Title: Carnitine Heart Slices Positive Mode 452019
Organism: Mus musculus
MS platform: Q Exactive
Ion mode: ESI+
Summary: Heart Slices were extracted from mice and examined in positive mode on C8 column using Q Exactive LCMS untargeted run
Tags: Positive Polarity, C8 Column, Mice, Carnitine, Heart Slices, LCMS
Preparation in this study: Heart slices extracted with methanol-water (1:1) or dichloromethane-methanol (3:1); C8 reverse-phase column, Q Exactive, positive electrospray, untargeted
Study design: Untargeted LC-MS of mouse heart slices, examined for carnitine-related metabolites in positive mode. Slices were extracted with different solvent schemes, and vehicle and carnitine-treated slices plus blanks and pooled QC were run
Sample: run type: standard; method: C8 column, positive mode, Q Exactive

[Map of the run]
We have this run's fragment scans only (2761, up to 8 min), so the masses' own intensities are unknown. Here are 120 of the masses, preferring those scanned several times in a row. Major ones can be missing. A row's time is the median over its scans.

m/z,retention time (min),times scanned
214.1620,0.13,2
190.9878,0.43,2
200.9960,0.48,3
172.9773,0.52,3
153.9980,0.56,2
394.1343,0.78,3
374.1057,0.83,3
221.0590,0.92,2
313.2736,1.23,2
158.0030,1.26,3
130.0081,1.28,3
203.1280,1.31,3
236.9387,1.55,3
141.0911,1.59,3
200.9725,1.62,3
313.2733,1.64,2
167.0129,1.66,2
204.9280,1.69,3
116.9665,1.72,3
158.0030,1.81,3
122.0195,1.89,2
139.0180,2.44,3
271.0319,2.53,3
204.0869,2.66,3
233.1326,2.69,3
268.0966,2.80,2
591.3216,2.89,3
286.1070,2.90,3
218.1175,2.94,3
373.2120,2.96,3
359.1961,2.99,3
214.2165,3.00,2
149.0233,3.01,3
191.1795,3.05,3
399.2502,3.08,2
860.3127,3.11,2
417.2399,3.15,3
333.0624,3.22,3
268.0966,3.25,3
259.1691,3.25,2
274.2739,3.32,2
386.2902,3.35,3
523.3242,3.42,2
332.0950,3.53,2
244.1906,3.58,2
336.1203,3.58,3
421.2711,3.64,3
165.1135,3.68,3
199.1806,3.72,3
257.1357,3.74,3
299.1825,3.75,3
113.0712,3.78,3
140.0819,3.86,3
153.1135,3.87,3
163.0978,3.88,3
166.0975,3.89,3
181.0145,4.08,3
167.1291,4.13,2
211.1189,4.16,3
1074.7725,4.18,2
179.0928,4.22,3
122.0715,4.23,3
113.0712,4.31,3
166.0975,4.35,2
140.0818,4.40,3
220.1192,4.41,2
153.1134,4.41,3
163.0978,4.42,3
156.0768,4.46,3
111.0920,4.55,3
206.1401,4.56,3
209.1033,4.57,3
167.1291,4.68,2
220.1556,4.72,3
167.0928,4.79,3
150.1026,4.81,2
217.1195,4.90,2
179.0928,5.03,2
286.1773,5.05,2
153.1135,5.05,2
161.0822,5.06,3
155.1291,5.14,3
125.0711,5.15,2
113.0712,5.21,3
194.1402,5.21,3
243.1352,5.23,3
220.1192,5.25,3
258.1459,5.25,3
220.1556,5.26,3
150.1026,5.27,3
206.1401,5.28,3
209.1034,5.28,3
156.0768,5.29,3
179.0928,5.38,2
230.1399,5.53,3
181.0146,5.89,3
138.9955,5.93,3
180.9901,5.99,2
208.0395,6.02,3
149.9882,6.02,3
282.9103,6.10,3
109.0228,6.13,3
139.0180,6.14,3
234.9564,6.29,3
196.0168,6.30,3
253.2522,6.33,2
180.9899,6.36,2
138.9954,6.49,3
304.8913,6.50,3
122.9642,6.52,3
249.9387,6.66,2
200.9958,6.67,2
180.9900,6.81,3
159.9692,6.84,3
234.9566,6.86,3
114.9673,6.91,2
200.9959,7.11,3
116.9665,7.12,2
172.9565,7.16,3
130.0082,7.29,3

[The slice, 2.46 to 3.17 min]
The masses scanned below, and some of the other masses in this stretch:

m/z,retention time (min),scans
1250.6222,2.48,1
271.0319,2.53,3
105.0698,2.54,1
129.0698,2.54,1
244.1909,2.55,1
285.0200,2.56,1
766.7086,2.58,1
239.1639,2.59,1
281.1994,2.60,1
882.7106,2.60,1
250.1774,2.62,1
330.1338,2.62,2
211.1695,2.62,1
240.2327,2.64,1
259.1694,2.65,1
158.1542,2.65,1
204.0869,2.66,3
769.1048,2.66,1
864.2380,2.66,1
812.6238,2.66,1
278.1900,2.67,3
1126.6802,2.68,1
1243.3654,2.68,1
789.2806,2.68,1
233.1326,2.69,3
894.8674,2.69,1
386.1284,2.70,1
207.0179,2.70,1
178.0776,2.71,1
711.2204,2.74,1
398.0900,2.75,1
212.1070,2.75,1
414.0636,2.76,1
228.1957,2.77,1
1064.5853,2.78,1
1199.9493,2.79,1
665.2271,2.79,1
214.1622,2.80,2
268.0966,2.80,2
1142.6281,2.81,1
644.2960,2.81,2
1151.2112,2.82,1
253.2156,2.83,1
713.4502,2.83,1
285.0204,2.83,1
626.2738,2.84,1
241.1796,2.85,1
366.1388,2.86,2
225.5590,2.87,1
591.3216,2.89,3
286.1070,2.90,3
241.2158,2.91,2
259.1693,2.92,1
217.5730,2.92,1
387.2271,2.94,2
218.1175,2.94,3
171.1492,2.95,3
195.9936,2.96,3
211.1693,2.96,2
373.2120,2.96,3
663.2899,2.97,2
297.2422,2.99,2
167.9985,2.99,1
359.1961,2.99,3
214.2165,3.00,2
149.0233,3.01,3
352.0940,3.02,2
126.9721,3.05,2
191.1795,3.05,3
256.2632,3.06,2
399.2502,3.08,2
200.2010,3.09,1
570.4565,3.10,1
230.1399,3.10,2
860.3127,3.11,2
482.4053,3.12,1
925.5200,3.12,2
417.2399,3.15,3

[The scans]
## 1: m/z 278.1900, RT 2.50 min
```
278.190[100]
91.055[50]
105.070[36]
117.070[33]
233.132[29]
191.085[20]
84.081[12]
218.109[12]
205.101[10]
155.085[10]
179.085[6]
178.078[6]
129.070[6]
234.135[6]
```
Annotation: Amitriptyline, C20H23N, [M+H]+, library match (level 2). SMILES CN(C)CCC=C1c2ccccc2CCc2ccccc21 Stereochemistry is not determined.
Assigned peaks: m/z 84.081 C5H10N+; m/z 91.055 C7H7+ benzyl/tropylium; m/z 105.070 C8H9+; m/z 117.070 C9H9+; m/z 129.070 C10H9+; m/z 155.085 C12H11+; m/z 178.078 C14H10+•; m/z 179.085 C14H11+ (C6H13N lost); m/z 191.085 C15H11+ (C5H13N lost); m/z 205.101 C16H13+ from *C=C1c2ccccc2CCc2ccccc21; m/z 218.109 C17H14+•; m/z 233.132 C18H17+ (C2H7N lost); m/z 278.190 C20H24N+ (precursor)

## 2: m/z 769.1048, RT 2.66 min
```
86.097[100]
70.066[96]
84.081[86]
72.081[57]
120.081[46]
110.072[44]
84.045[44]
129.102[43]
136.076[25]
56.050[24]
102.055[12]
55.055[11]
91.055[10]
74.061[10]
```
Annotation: By mass alone: 136.076 C8H10NO+, 129.102 C6H13N2O+, 120.081 C8H10N+, 110.072 C5H8N3+, 102.055 C4H8NO2+, 91.055 C7H7+, 86.097 C5H12N+, 84.081 C5H10N+, 84.045 C4H6NO+, 74.061 C3H8NO+, 72.081 C4H10N+, 70.066 C4H8N+. No confident formula. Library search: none.

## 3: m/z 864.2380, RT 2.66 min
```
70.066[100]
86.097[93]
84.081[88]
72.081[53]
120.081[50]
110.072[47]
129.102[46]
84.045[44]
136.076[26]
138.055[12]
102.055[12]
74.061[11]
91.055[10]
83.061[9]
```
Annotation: By mass alone: 138.055 C7H8NO2+, 136.076 C8H10NO+, 129.102 C6H13N2O+, 120.081 C8H10N+, 110.072 C5H8N3+, 102.055 C4H8NO2+, 91.055 C7H7+, 86.097 C5H12N+, 84.081 C5H10N+, 84.045 C4H6NO+, 83.061 C4H7N2+, 74.061 C3H8NO+, 72.081 C4H10N+, 70.066 C4H8N+. No confident formula. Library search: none.

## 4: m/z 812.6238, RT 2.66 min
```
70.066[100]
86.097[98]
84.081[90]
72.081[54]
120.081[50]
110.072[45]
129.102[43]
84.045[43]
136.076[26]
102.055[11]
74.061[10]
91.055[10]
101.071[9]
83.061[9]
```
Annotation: By mass alone: 136.076 C8H10NO+, 129.102 C6H13N2O+, 120.081 C8H10N+, 110.072 C5H8N3+, 102.055 C4H8NO2+, 101.071 C4H9N2O+, 91.055 C7H7+, 86.097 C5H12N+, 84.081 C5H10N+, 84.045 C4H6NO+, 83.061 C4H7N2+, 74.061 C3H8NO+, 72.081 C4H10N+. No confident formula. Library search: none.

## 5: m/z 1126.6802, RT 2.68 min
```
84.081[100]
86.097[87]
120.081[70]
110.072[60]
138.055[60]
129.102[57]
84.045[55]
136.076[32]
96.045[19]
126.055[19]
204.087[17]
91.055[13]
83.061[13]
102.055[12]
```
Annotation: By mass alone: 138.055 C7H8NO2+, 136.076 C8H10NO+, 129.102 C6H13N2O+, 126.055 C6H8NO2+, 120.081 C8H10N+, 110.072 C5H8N3+, 102.055 C4H8NO2+, 96.045 C5H6NO+, 91.055 C7H7+, 86.097 C5H12N+, 84.081 C5H10N+, 84.045 C4H6NO+, 83.061 C4H7N2+. No confident formula. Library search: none.

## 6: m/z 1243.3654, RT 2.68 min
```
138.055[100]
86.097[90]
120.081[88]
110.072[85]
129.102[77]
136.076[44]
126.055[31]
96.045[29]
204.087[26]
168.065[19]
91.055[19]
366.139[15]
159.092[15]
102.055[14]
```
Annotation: By mass alone: 168.065 C8H10NO3+, 159.092 C10H11N2+, 138.055 C7H8NO2+, 136.076 C8H10NO+, 129.102 C6H13N2O+, 126.055 C6H8NO2+, 120.081 C8H10N+, 110.072 C5H8N3+, 102.055 C4H8NO2+, 96.045 C5H6NO+, 91.055 C7H7+, 86.097 C5H12N+. No confident formula. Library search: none.

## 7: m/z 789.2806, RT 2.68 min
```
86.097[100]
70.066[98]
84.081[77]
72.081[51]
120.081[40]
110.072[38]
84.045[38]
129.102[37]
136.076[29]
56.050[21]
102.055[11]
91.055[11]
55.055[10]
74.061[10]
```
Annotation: By mass alone: 136.076 C8H10NO+, 129.102 C6H13N2O+, 120.081 C8H10N+, 110.072 C5H8N3+, 102.055 C4H8NO2+, 91.055 C7H7+, 86.097 C5H12N+, 84.081 C5H10N+, 84.045 C4H6NO+, 74.061 C3H8NO+, 72.081 C4H10N+. No confident formula. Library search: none.

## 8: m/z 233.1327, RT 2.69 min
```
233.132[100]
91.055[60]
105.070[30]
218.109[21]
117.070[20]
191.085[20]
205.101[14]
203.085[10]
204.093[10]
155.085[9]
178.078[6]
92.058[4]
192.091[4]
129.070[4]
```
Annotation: Ion formula C18H17+; adduct and structure open. (p = 1.00).
Assigned peaks: m/z 91.055 C7H7+; m/z 105.070 C8H9+; m/z 117.070 C9H9+; m/z 129.070 C10H9+; m/z 155.085 C12H11+ (C6H6 lost); m/z 178.078 C14H10+•; m/z 191.085 C15H11+ (C3H6 lost); m/z 203.085 C16H11+ (C2H6 lost); m/z 204.093 C16H12+•; m/z 205.101 C16H13+ (C2H4 lost); m/z 218.109 C17H14+•; m/z 233.132 C18H17+ (precursor)
Ranked candidates: C=CC=C1c2ccccc2CCc2ccccc21 as [M+H]+ (0.11); OCCC=C1c2ccccc2CCc2ccccc21 as [M+H-H2O]+ (0.03); something else (0.86)

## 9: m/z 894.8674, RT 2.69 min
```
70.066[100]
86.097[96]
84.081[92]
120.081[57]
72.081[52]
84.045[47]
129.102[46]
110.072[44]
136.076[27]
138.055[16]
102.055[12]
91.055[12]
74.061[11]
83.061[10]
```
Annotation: By mass alone: 138.055 C7H8NO2+, 136.076 C8H10NO+, 129.102 C6H13N2O+, 120.081 C8H10N+, 110.072 C5H8N3+, 102.055 C4H8NO2+, 91.055 C7H7+, 86.097 C5H12N+, 84.081 C5H10N+, 84.045 C4H6NO+, 83.061 C4H7N2+, 74.061 C3H8NO+, 72.081 C4H10N+. No confident formula. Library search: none.

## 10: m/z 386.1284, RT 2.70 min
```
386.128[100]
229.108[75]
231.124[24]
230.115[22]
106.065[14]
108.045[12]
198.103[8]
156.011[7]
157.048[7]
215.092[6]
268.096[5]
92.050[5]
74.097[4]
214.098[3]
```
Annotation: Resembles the [M+H]+ spectrum of Sulfapyrazole (Cc1cc(NS(=O)(=O)c2ccc(N)cc2)n(-c2ccccc2)n1, m/z 329.1067); the precursor differs by +C2H3NO. (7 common, 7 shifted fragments) Ion C18H20N5O3S+, neutral C18H19N5O3S. The formula is firmer than the structure.
Assigned peaks: m/z 92.050 C6H6N+; m/z 106.065 C7H8N+; m/z 108.045 C6H6NO+; m/z 156.011 C6H6NO2S+; m/z 229.108 C12H13N4O+; m/z 231.124 C12H15N4O+; m/z 386.128 C18H20N5O3S+ (precursor)

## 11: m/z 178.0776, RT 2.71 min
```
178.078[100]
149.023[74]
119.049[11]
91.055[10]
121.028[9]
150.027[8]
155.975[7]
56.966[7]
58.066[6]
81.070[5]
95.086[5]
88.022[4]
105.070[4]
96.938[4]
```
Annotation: No confident formula. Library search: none.

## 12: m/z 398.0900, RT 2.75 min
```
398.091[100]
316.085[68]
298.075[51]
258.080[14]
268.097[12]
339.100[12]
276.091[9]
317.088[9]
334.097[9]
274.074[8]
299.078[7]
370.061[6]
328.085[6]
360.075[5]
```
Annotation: Tentative formulas, best first: C17H20NO8S+ 0.45. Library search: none.

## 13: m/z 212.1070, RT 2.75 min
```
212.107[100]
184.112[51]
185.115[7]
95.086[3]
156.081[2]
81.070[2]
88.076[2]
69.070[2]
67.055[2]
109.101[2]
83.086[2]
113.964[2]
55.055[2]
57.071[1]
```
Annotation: Ion C14H14NO+, likely [M+H]+ of C14H13NO; structure open. (p = 0.77).
Assigned peaks: m/z 69.070 C5H9+; m/z 81.070 C6H9+; m/z 156.081 C11H10N+ (C3H4O lost); m/z 184.112 C13H14N+ (CO lost); m/z 212.107 C14H14NO+ (precursor)

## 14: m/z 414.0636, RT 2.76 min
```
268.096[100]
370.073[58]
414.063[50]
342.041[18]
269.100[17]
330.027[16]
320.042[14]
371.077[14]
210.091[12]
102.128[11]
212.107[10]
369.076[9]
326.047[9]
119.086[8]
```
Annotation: Losses from the precursor: CO2 to 370.073. By mass alone: 119.086 C9H11+, 102.128 C6H16N+. No confident formula. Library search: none.

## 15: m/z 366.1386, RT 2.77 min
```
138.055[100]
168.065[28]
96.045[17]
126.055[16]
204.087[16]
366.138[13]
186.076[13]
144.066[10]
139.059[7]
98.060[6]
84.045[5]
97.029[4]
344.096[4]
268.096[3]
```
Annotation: [M+H-H2O]+ of C14H25NO11: Gal.beta.1-4GlcNAc, CC(=O)NC1C(O)OC(CO)C(OC2OC(CO)C(O)C(O)C2O)C1O, or an isomer much like it. (p = 0.94).
Assigned peaks: m/z 84.045 C4H6NO+; m/z 96.045 C5H6NO+; m/z 97.029 C5H5O2+; m/z 98.060 C5H8NO+; m/z 126.055 C6H8NO2+; m/z 138.055 C7H8NO2+; m/z 144.066 C6H10NO3+; m/z 168.065 C8H10NO3+; m/z 186.076 C8H12NO4+; m/z 204.087 C8H14NO5+; m/z 366.138 C14H24NO10+ (precursor)
Ranked candidates for C14H25NO11 [M+H-H2O]+: Gal.beta.1-4GlcNAc, CC(=O)NC1C(O)OC(CO)C(OC2OC(CO)C(O)C(O)C2O)C1O (0.32); Glycan Lacto-N-biose, CC(=O)NC1C(O)OC(CO)C(O)C1OC1OC(CO)C(O)C(O)C1O (0.06); something else (0.62)

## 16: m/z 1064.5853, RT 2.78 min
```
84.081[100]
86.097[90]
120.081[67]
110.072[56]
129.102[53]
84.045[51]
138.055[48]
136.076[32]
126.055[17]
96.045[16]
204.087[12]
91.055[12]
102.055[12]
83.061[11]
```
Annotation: By mass alone: 138.055 C7H8NO2+, 136.076 C8H10NO+, 129.102 C6H13N2O+, 126.055 C6H8NO2+, 120.081 C8H10N+, 110.072 C5H8N3+, 102.055 C4H8NO2+, 96.045 C5H6NO+, 91.055 C7H7+, 86.097 C5H12N+, 84.081 C5H10N+, 84.045 C4H6NO+, 83.061 C4H7N2+. No confident formula. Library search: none.

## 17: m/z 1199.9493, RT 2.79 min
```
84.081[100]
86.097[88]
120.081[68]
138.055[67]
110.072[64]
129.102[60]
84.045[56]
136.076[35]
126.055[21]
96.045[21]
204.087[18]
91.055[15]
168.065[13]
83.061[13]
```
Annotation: By mass alone: 168.065 C8H10NO3+, 138.055 C7H8NO2+, 136.076 C8H10NO+, 129.102 C6H13N2O+, 126.055 C6H8NO2+, 120.081 C8H10N+, 110.072 C5H8N3+, 96.045 C5H6NO+, 91.055 C7H7+, 86.097 C5H12N+, 84.081 C5H10N+, 84.045 C4H6NO+, 83.061 C4H7N2+. No confident formula. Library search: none.

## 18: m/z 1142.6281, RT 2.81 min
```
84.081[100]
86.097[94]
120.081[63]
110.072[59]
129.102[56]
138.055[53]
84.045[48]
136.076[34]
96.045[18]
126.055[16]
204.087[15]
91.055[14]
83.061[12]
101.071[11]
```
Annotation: By mass alone: 138.055 C7H8NO2+, 136.076 C8H10NO+, 129.102 C6H13N2O+, 126.055 C6H8NO2+, 120.081 C8H10N+, 110.072 C5H8N3+, 101.071 C4H9N2O+, 96.045 C5H6NO+, 91.055 C7H7+, 86.097 C5H12N+, 84.081 C5H10N+, 84.045 C4H6NO+, 83.061 C4H7N2+. No confident formula. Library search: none.

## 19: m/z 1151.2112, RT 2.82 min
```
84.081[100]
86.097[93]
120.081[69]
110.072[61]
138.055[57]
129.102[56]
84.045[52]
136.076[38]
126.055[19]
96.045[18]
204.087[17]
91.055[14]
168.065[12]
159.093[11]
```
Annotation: By mass alone: 168.065 C8H10NO3+, 138.055 C7H8NO2+, 136.076 C8H10NO+, 129.102 C6H13N2O+, 126.055 C6H8NO2+, 120.081 C8H10N+, 110.072 C5H8N3+, 96.045 C5H6NO+, 91.055 C7H7+, 86.097 C5H12N+, 84.081 C5H10N+, 84.045 C4H6NO+. No confident formula. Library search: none.

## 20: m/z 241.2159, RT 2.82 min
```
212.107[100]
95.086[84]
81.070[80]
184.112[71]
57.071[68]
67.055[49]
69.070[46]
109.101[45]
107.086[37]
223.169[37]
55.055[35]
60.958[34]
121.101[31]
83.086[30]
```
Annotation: Ion C15H29O2+, likely [M+H]+ of C15H28O2; structure open. (p = 0.98).
Assigned peaks: m/z 55.055 C4H7+; m/z 57.071 C4H9+; m/z 67.055 C5H7+; m/z 69.070 C5H9+; m/z 81.070 C6H9+; m/z 83.086 C6H11+; m/z 95.086 C7H11+; m/z 107.086 C8H11+; m/z 109.101 C8H13+; m/z 121.101 C9H13+

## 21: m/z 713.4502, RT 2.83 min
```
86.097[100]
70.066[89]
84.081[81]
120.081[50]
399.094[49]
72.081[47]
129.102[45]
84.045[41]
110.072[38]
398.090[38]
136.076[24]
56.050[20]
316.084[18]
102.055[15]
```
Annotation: By mass alone: 136.076 C8H10NO+, 129.102 C6H13N2O+, 120.081 C8H10N+, 110.072 C5H8N3+, 102.055 C4H8NO2+, 86.097 C5H12N+, 84.081 C5H10N+, 84.045 C4H6NO+, 72.081 C4H10N+, 70.066 C4H8N+. No confident formula. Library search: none.

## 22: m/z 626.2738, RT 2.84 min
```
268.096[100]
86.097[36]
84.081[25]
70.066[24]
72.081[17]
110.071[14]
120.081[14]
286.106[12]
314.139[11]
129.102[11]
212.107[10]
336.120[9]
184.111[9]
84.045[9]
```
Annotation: By mass alone: 129.102 C6H13N2O+, 120.081 C8H10N+, 110.071 C5H8N3+, 86.097 C5H12N+, 84.081 C5H10N+, 84.045 C4H6NO+, 72.081 C4H10N+. No confident formula. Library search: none.

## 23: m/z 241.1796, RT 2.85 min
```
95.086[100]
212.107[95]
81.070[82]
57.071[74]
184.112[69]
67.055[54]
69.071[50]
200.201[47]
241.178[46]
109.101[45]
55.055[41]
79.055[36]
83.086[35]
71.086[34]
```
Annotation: Ion formula C14H25O3+; adduct and structure open. (p = 1.00).
Assigned peaks: m/z 55.055 C4H7+; m/z 57.071 C4H9+; m/z 67.055 C5H7+; m/z 69.071 C5H9+; m/z 71.086 C5H11+; m/z 79.055 C6H7+; m/z 81.070 C6H9+; m/z 83.086 C6H11+; m/z 95.086 C7H11+; m/z 109.101 C8H13+; m/z 241.178 C14H25O3+ (precursor)
Ranked candidates for C14H26O4 [M+H-H2O]+: Tetradecanedioic acid, O=C(O)CCCCCCCCCCCCC(=O)O (0.17); something else (0.83)

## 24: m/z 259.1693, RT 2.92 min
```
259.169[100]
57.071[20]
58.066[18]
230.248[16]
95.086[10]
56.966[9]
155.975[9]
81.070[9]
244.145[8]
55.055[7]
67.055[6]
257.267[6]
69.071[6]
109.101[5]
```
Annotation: Ion C17H23O2+, likely [M+H]+ of C17H22O2; structure open. This scan alone may not settle the call. (p = 0.77).
Assigned peaks: m/z 55.055 C4H7+; m/z 57.071 C4H9+; m/z 67.055 C5H7+; m/z 69.071 C5H9+; m/z 81.070 C6H9+; m/z 95.086 C7H11+; m/z 109.101 C8H13+; m/z 244.145 C16H20O2+•; m/z 259.169 C17H23O2+ (precursor)

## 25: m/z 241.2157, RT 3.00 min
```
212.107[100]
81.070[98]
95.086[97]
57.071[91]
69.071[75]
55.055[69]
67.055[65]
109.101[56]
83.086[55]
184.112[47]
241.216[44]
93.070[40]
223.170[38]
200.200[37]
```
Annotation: Ion C15H29O2+, likely [M+H]+ of C15H28O2; structure open. (p = 0.98).
Assigned peaks: m/z 55.055 C4H7+; m/z 57.071 C4H9+; m/z 67.055 C5H7+; m/z 69.071 C5H9+; m/z 81.070 C6H9+; m/z 83.086 C6H11+; m/z 93.070 C7H9+; m/z 95.086 C7H11+; m/z 109.101 C8H13+; m/z 241.216 C15H29O2+ (precursor)

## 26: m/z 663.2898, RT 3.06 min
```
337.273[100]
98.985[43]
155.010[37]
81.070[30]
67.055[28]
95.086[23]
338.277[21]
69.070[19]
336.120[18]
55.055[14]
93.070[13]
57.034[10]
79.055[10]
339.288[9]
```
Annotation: By mass alone: 95.086 C7H11+, 93.070 C7H9+, 81.070 C6H9+, 79.055 C6H7+, 69.070 C5H9+. No confident formula. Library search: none.

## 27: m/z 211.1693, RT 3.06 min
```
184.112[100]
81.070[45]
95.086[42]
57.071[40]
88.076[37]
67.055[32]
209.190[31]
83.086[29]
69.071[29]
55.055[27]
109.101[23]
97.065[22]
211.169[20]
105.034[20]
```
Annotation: By mass alone: 109.101 C8H13+, 97.065 C6H9O+, 95.086 C7H11+, 83.086 C6H11+, 81.070 C6H9+. No confident formula. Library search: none.

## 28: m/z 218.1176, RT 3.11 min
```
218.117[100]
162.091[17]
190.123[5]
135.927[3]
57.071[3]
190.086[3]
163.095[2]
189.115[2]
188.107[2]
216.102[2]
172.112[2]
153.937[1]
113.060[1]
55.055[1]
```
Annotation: Ion C13H16NO2+, likely [M+H]+ of C13H15NO2; structure open. (p = 0.96).
Assigned peaks: m/z 55.055 C4H7+; m/z 57.071 C4H9+; m/z 113.060 C6H9O2+; m/z 162.091 C10H12NO+ (C3H4O lost); m/z 172.112 C12H14N+ (CH2O2 lost); m/z 188.107 C12H14NO+ (CH2O lost); m/z 189.115 C12H15NO+•; m/z 190.086 C11H12NO2+ (C2H4 lost); m/z 190.123 C12H16NO+ (CO lost); m/z 218.117 C13H16NO2+ (precursor)
Ranked candidates for C13H15NO2 [M+H]+: O=Cc1cc2c3c(c1O)CCCN3CCC2 (0.41); O=CC1CCN2CCCc3c(O)ccc1c32 (0.04); something else (0.55)

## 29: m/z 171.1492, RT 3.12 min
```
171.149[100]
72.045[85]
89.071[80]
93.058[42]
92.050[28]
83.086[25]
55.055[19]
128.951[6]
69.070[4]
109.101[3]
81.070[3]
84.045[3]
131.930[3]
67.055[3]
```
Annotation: Ion C9H19N2O+, likely [M+H]+ of C9H18N2O; structure open. (p = 0.89).
Assigned peaks: m/z 55.055 C4H7+; m/z 69.070 C5H9+; m/z 72.045 C3H6NO+ (C6H13N lost); m/z 83.086 C6H11+ (C3H8N2O lost); m/z 89.071 C3H9N2O+ (C6H10 lost); m/z 92.050 C6H6N+; m/z 93.058 C6H7N+•; m/z 109.101 C8H13+ (CH6N2O lost); m/z 171.149 C9H19N2O+ (precursor)
Ranked candidates for C9H18N2O [M+H]+: 3-Cyclohexyl-1,1-dimethylurea, CN(C)C(=O)NC1CCCCC1 (0.35); something else (0.65)

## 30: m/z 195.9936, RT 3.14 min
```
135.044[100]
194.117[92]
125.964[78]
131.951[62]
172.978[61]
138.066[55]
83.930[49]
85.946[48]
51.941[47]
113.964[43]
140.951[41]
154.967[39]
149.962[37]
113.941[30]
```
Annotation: Reads as inorganic or metal-containing ion. (p = 0.80)

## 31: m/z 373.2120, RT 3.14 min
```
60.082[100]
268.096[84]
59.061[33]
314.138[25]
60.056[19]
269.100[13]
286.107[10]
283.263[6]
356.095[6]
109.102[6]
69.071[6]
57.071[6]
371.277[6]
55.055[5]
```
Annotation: Losses from the precursor: C3H9N to 314.138. By mass alone: 109.102 C8H13+. No confident formula. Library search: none.

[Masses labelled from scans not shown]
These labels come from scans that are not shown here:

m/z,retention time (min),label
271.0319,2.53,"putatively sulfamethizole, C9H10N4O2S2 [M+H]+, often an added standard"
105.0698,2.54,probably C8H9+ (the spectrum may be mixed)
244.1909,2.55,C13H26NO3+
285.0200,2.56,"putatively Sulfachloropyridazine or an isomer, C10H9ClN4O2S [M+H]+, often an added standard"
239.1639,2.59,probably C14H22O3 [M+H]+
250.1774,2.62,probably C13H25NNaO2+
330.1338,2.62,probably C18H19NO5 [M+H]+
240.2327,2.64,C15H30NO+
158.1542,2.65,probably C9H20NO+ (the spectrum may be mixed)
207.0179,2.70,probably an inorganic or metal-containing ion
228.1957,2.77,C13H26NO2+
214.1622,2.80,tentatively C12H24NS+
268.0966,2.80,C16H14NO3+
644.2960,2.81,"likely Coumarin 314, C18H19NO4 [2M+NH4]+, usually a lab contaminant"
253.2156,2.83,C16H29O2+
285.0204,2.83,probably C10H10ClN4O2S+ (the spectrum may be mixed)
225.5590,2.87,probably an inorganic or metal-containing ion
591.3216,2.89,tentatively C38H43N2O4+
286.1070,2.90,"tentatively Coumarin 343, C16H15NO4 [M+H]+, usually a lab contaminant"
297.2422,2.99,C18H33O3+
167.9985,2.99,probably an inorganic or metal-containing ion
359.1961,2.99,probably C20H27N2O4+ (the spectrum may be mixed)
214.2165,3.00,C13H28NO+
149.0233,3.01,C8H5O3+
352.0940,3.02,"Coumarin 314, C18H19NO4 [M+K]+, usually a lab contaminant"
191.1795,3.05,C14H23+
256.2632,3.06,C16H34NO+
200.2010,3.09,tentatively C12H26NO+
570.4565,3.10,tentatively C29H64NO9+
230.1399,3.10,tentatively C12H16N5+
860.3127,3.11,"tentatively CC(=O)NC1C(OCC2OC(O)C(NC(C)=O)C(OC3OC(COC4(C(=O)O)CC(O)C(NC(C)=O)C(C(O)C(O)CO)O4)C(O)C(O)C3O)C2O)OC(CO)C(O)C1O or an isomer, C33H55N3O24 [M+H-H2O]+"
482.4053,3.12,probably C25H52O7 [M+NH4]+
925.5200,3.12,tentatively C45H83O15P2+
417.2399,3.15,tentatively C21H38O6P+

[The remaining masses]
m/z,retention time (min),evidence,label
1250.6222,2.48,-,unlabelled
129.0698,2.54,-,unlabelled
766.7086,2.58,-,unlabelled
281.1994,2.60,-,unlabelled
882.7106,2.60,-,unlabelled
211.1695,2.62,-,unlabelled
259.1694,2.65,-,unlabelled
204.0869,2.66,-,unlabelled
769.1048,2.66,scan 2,unlabelled
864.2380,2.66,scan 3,unlabelled
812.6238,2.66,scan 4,unlabelled
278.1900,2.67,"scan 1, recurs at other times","putatively Amitriptyline, C20H23N [M+H]+ (perhaps background, or a peak's tail)"
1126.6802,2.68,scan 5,unlabelled
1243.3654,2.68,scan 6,unlabelled
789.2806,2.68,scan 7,unlabelled
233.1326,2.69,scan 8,C18H17+
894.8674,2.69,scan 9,unlabelled
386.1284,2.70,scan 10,probably C18H19N5O3S [M+H]+
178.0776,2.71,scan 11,unlabelled
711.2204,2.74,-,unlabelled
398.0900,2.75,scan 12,unlabelled
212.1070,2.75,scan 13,probably C14H13NO [M+H]+
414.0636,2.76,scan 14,unlabelled
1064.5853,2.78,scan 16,unlabelled
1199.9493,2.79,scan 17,unlabelled
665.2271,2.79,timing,"probably [2M+K]+ of the molecule that gives 644.2960 (likely Coumarin 314), usually a lab contaminant"
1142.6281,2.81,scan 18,unlabelled
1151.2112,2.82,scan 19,unlabelled
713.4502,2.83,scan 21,unlabelled
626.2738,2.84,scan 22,unlabelled
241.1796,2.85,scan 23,C14H25O3+
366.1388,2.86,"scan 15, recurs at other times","Gal.beta.1-4GlcNAc or an isomer, C14H25NO11 [M+H-H2O]+ (perhaps background, or a peak's tail)"
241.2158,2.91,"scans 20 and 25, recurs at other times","probably C15H28O2 [M+H]+ (perhaps background, or a peak's tail)"
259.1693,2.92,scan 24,probably C17H22O2 [M+H]+
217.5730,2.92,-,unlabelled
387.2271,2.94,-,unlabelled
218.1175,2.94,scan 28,probably C13H15NO2 [M+H]+
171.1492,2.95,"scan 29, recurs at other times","probably C9H18N2O [M+H]+ (perhaps background, or a peak's tail)"
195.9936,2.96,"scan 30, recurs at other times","probably an inorganic or metal-containing ion (perhaps background, or a peak's tail)"
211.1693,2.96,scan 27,unlabelled
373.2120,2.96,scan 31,unlabelled
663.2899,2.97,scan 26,unlabelled
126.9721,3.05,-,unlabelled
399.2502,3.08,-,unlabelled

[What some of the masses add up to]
- At 2.81 min, 2 masses probably come from one molecule, likely Coumarin 314 (C18H19NO4), usually a lab contaminant: 644.2960 [2M+NH4]+ and 665.2271 [2M+K]+.